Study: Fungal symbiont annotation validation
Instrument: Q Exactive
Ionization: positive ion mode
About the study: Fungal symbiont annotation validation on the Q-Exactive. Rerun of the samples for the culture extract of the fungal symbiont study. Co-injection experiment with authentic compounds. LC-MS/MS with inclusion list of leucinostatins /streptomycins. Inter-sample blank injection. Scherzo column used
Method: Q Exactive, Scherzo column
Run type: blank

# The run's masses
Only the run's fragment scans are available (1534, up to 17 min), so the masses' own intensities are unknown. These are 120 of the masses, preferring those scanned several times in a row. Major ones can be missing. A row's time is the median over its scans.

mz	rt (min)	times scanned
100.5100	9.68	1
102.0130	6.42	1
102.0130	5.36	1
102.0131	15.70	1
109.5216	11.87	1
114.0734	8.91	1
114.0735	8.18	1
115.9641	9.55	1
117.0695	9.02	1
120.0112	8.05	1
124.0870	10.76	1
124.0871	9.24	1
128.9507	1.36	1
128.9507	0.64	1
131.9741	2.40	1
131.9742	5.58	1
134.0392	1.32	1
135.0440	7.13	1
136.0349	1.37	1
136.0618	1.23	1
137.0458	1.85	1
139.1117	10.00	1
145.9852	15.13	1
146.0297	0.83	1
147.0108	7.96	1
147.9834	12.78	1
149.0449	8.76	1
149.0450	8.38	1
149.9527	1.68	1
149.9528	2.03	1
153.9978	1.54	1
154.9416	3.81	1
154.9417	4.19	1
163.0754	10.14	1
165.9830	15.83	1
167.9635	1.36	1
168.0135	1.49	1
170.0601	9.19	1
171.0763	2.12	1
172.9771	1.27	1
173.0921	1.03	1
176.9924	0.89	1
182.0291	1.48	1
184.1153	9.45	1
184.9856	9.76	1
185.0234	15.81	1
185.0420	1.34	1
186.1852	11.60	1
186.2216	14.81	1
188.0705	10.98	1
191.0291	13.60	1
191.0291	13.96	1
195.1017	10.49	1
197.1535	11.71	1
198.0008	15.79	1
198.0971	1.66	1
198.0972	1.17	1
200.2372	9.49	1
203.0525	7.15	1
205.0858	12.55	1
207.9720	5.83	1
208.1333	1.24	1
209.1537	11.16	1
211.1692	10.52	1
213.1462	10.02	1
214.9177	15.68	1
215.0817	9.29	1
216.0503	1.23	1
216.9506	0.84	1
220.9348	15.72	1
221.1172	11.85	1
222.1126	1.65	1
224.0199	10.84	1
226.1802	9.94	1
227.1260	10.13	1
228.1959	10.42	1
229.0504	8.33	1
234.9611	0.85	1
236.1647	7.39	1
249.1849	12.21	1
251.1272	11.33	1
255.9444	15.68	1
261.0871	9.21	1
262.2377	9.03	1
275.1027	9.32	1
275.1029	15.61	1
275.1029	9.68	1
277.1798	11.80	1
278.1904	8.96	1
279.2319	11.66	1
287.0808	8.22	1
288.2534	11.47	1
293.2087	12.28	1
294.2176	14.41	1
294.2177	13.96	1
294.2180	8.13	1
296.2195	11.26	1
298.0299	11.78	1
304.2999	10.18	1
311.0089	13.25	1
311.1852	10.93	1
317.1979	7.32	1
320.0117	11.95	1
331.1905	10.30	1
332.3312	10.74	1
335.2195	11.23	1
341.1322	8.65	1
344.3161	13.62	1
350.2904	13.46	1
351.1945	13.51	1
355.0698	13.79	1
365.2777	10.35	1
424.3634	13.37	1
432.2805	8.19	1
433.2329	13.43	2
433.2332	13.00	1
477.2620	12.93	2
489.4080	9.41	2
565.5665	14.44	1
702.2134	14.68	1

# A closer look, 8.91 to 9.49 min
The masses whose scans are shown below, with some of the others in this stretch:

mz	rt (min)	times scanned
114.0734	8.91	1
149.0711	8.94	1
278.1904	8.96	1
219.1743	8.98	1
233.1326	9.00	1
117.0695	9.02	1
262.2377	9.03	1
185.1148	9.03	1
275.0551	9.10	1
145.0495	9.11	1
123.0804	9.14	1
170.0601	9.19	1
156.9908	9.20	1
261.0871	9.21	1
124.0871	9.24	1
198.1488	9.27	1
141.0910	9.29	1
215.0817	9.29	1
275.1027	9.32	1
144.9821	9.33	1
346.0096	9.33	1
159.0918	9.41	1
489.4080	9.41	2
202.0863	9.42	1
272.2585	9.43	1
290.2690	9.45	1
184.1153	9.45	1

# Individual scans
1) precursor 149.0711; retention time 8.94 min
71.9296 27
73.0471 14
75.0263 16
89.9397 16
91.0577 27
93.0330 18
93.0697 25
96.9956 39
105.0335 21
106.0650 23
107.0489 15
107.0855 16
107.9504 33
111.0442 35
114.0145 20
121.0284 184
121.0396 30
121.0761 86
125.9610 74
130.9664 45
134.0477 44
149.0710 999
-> Tentative composition C8H9N2O+. This spectrum alone may not be enough to confirm it.

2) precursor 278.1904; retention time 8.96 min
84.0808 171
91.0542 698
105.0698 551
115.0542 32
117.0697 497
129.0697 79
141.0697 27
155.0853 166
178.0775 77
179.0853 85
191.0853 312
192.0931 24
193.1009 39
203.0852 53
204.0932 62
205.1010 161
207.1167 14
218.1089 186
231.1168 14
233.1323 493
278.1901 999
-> [M+H]+ of Amitriptyline (C20H23N); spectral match. CN(C)CCC=C1c2ccccc2CCc2ccccc21.
Assigned peaks:
278.1901 = C20H24N+ (precursor)
233.1323 = C18H17+
218.1089 = C17H14+•
207.1167 = C16H15+
205.1010 = C16H13+
193.1009 = C15H13+
191.0853 = C15H11+
179.0853 = C14H11+
178.0775 = C14H10+•
155.0853 = C12H11+
141.0697 = C11H9+
129.0697 = C10H9+
117.0697 = C9H9+
115.0542 = C9H7+
105.0698 = C8H9+
91.0542 = C7H7+ benzyl/tropylium
84.0808 = C5H10N+

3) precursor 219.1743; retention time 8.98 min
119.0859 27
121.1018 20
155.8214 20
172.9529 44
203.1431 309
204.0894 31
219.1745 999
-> Ion C15H23O+, likely [M+H]+ of C15H22O; structure open.
Assigned peaks:
219.1745 = C15H23O+ (precursor)
203.1431 = C14H19O+
121.1018 = C9H13+
119.0859 = C9H11+
Ranked candidates for C15H22O [M+H]+:
3,5-Di-tert-butylbenzaldehyde, CC(C)(C)c1cc(C=O)cc(C(C)(C)C)c1: 0.31
not listed: 0.69

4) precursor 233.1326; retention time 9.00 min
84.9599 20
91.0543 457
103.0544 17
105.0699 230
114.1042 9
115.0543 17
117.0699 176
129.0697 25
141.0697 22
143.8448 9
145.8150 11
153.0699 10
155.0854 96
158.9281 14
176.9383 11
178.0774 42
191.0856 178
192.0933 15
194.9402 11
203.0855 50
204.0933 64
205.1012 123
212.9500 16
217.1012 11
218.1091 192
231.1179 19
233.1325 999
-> Ion formula C18H17+; adduct and structure open.
Assigned peaks:
233.1325 = C18H17+ (precursor)
218.1091 = C17H14+•
205.1012 = C16H13+
204.0933 = C16H12+•
203.0855 = C16H11+
191.0856 = C15H11+
155.0854 = C12H11+
141.0697 = C11H9+
129.0697 = C10H9+
117.0699 = C9H9+
105.0699 = C8H9+
91.0543 = C7H7+

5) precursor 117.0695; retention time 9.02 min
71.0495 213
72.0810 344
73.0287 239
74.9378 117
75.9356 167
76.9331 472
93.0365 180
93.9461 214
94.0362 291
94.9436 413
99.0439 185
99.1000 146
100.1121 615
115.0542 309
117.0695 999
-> Ion formula C9H9+; adduct and structure open. May be an in-source fragment. Much of the strong signal is not assigned to this ion.

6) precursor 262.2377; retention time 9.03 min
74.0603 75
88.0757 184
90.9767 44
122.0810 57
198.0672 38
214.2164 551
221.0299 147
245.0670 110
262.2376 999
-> [M+H]+ of C14H31NO3; a weak lead is N,N-bis(2-hydroxyethyl)decan-1-amine oxide, CCCCCCCCCC[N+]([O-])(CCO)CCO or something close to it.
Assigned peaks:
262.2376 = C14H32NO3+ (precursor)
214.2164 = C13H28NO+
122.0810 = C4H12NO3+
88.0757 = C4H10NO+
74.0603 = C3H8NO+

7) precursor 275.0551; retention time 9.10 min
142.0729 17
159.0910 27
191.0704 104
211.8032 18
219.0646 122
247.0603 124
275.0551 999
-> Ion formula C14H11O6+; adduct and structure open.
Assigned peaks:
275.0551 = C14H11O6+ (precursor)
247.0603 = C13H11O5+
219.0646 = C12H11O4+
191.0704 = C11H11O3+
Ranked candidates for C14H10O6 [M+H]+:
5,6-dimethoxy-3-(5-oxofuran-2-ylidene)-1-benzofuran-2-one, COc1cc2c(cc1OC)C(=C1C=CC(=O)O1)C(=O)O2: 0.13
3,4,9,10-tetrahydroxy-8-methylbenzo[c]chromen-6-one, Cc1cc2c(=O)oc3c(O)c(O)ccc3c2c(O)c1O: 0.04
not listed: 0.83

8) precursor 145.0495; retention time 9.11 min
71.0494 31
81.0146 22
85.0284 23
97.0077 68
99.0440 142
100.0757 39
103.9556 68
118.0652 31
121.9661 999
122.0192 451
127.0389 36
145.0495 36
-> Tentative composition C6H9O4+. This spectrum alone may not be enough to confirm it. Much of the strong signal is not assigned to this ion.

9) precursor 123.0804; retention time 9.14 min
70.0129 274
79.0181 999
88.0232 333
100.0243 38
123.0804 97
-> Ion C8H11O+, likely [M+H]+ of C8H10O; structure open.
Assigned peaks:
123.0804 = C8H11O+ (precursor)
79.0181 = C5H3O+

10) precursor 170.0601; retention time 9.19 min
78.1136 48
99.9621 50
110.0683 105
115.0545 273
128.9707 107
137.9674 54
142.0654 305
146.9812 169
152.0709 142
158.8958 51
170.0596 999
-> Ion formula C11H8NO+; adduct and structure open.

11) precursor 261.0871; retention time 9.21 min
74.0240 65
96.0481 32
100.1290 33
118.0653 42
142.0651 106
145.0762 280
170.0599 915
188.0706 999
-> [M+H]+ of C13H12N2O4, probably O=C(O)C1Cc2c([nH]c3ccccc23)C(C(=O)O)N1.
Assigned peaks:
188.0706 = C11H10NO2+
170.0599 = C11H8NO+
145.0762 = C9H9N2+
142.0651 = C10H8N+
118.0653 = C8H8N+
74.0240 = C2H4NO2+
Ranked candidates for C13H12N2O4 [M+H]+:
O=C(O)C1Cc2c([nH]c3ccccc23)C(C(=O)O)N1: 0.73
not listed: 0.27

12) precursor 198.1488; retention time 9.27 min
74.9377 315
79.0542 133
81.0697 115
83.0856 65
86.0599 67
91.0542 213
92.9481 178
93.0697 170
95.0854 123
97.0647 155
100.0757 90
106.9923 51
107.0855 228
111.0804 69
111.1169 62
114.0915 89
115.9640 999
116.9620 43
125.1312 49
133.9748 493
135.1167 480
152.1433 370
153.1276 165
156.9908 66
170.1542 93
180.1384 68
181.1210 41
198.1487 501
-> Tentative composition C11H20NO2+. This spectrum alone may not be enough to confirm it.
Assigned peaks:
198.1487 = C11H20NO2+ (precursor)
180.1384 = C11H18NO+
170.1542 = C10H20NO+
153.1276 = C10H17O+
152.1433 = C10H18N+
135.1167 = C10H15+
114.0915 = C6H12NO+
111.1169 = C8H15+
111.0804 = C7H11O+
107.0855 = C8H11+
100.0757 = C5H10NO+
97.0647 = C6H9O+
95.0854 = C7H11+
93.0697 = C7H9+
91.0542 = C7H7+
86.0599 = C4H8NO+
83.0856 = C6H11+
81.0697 = C6H9+
79.0542 = C6H7+

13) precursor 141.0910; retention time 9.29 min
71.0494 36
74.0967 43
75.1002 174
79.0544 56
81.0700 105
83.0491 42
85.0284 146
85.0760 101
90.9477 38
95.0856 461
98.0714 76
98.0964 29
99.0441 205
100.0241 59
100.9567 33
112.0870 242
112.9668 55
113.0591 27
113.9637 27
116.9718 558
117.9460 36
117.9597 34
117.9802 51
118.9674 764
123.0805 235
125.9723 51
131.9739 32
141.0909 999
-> Ion C8H13O2+, likely [M+H]+ of C8H12O2; structure open.

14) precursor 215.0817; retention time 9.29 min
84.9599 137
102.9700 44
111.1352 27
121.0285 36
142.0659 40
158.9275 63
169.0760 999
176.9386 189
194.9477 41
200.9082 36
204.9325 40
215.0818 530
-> Tentative composition C12H11N2O2+.
Assigned peaks:
215.0818 = C12H11N2O2+ (precursor)
169.0760 = C11H9N2+
Ranked candidates for C12H10N2O2 [M+H]+:
4,9-dihydro-3H-pyrido[3,4-b]indole-3-carboxylic acid, O=C(O)C1Cc2c([nH]c3ccccc23)C=N1: 0.18
not listed: 0.82

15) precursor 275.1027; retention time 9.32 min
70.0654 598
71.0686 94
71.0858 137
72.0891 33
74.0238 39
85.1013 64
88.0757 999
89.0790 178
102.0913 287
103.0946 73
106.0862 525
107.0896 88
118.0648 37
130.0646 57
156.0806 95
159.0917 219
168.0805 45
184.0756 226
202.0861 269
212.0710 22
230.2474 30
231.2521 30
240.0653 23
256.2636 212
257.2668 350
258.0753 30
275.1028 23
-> Tentative composition C14H15N2O4+.
Assigned peaks:
275.1028 = C14H15N2O4+ (precursor)
202.0861 = C12H12NO2+
184.0756 = C12H10NO+
168.0805 = C12H10N+
159.0917 = C10H11N2+
156.0806 = C11H10N+
130.0646 = C9H8N+
88.0757 = C4H10NO+
70.0654 = C4H8N+

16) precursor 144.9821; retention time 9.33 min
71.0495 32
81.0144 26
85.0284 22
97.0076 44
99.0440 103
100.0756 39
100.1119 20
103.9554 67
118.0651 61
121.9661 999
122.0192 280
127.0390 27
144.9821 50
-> Reads as inorganic or metal-containing ion.

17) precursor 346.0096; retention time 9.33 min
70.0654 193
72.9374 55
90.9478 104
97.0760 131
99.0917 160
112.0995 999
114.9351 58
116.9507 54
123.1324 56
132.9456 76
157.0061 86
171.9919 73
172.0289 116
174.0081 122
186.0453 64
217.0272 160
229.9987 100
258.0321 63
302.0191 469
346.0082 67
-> Neutral losses: CO2 to 302.0191.

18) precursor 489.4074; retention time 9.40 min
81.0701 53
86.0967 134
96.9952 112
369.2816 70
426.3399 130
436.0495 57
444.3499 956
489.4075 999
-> Neutral losses: C2H7N to 444.3499. Candidate ion formulas, none certain: C27H57N2O3S+ 0.08.

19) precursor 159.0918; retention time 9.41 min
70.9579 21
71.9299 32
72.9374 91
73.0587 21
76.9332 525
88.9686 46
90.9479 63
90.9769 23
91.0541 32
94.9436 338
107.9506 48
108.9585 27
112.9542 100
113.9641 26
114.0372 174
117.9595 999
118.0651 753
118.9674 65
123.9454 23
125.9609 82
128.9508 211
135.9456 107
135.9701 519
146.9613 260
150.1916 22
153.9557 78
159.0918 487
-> Tentative composition C10H11N2+. Much of the strong signal is not assigned to this ion.

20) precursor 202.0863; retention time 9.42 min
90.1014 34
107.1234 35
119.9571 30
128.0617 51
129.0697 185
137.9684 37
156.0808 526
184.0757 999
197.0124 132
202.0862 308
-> Formula only (level 4): C12H11NO2, [M+H]+.
Assigned peaks:
202.0862 = C12H12NO2+ (precursor)
184.0757 = C12H10NO+
156.0808 = C11H10N+
129.0697 = C10H9+

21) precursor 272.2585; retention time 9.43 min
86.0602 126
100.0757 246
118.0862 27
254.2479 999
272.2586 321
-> Ion C16H34NO2+, likely [M+H]+ of C16H33NO2; structure open.
Assigned peaks:
272.2586 = C16H34NO2+ (precursor)
254.2479 = C16H32NO+
100.0757 = C5H10NO+
86.0602 = C4H8NO+
Ranked candidates for C16H33NO2 [M+H]+:
CCCCCCCCCCCCN1CCOC(O)C1 (in silico): 0.11
not listed: 0.89

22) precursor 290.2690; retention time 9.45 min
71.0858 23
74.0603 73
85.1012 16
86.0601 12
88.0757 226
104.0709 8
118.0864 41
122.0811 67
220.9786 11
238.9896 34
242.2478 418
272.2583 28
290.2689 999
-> Tentative composition C16H36NO3+.
Assigned peaks:
290.2689 = C16H36NO3+ (precursor)
272.2583 = C16H34NO2+
242.2478 = C15H32NO+
122.0811 = C4H12NO3+
118.0864 = C5H12NO2+
88.0757 = C4H10NO+
74.0603 = C3H8NO+
71.0858 = C5H11+
Ranked candidates for C16H36NO3 [M]+:
dodecyl-hydroxy-bis(2-hydroxyethyl)azanium, CCCCCCCCCCCC[N+](O)(CCO)CCO: 0.43
not listed: 0.57

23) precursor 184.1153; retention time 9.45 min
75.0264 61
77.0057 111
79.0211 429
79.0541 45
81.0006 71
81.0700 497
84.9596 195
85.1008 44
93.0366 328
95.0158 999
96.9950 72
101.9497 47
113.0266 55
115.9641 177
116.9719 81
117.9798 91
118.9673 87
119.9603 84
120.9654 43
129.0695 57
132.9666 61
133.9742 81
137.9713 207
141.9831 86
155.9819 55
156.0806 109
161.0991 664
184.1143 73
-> No annotation.

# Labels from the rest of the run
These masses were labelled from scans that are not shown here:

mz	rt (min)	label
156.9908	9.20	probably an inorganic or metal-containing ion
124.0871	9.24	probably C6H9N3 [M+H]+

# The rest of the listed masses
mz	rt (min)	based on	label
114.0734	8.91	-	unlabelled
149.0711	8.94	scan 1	tentatively C8H9N2O+
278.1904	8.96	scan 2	putatively Amitriptyline, C20H23N [M+H]+
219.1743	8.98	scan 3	probably C15H22O [M+H]+
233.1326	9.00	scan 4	C18H17+
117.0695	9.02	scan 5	probably C9H9+ (the spectrum may be mixed)
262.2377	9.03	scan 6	tentatively N,N-bis(2-hydroxyethyl)decan-1-amine oxide or an isomer, C14H31NO3 [M+H]+, usually a lab contaminant
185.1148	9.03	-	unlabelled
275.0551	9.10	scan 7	C14H11O6+
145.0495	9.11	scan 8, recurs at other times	tentatively C6H9O4+ (the spectrum may be mixed) (perhaps background, or a peak's tail)
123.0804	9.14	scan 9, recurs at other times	probably C8H10O [M+H]+ (perhaps background, or a peak's tail)
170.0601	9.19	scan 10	probably C11H8NO+
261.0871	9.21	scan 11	likely O=C(O)C1Cc2c([nH]c3ccccc23)C(C(=O)O)N1, C13H12N2O4 [M+H]+
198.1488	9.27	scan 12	tentatively C11H20NO2+
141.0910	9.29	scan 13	probably C8H12O2 [M+H]+
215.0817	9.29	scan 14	tentatively C12H11N2O2+
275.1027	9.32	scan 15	tentatively C14H15N2O4+
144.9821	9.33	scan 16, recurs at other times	probably an inorganic or metal-containing ion (perhaps background, or a peak's tail)
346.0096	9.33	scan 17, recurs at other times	unlabelled (perhaps background, or a peak's tail)
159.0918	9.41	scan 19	tentatively C10H11N2+ (the spectrum may be mixed)
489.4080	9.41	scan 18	unlabelled
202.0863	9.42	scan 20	probably C12H11NO2 [M+H]+
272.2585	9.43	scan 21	probably C16H33NO2 [M+H]+
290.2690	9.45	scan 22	tentatively C16H36NO3+
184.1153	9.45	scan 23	unlabelled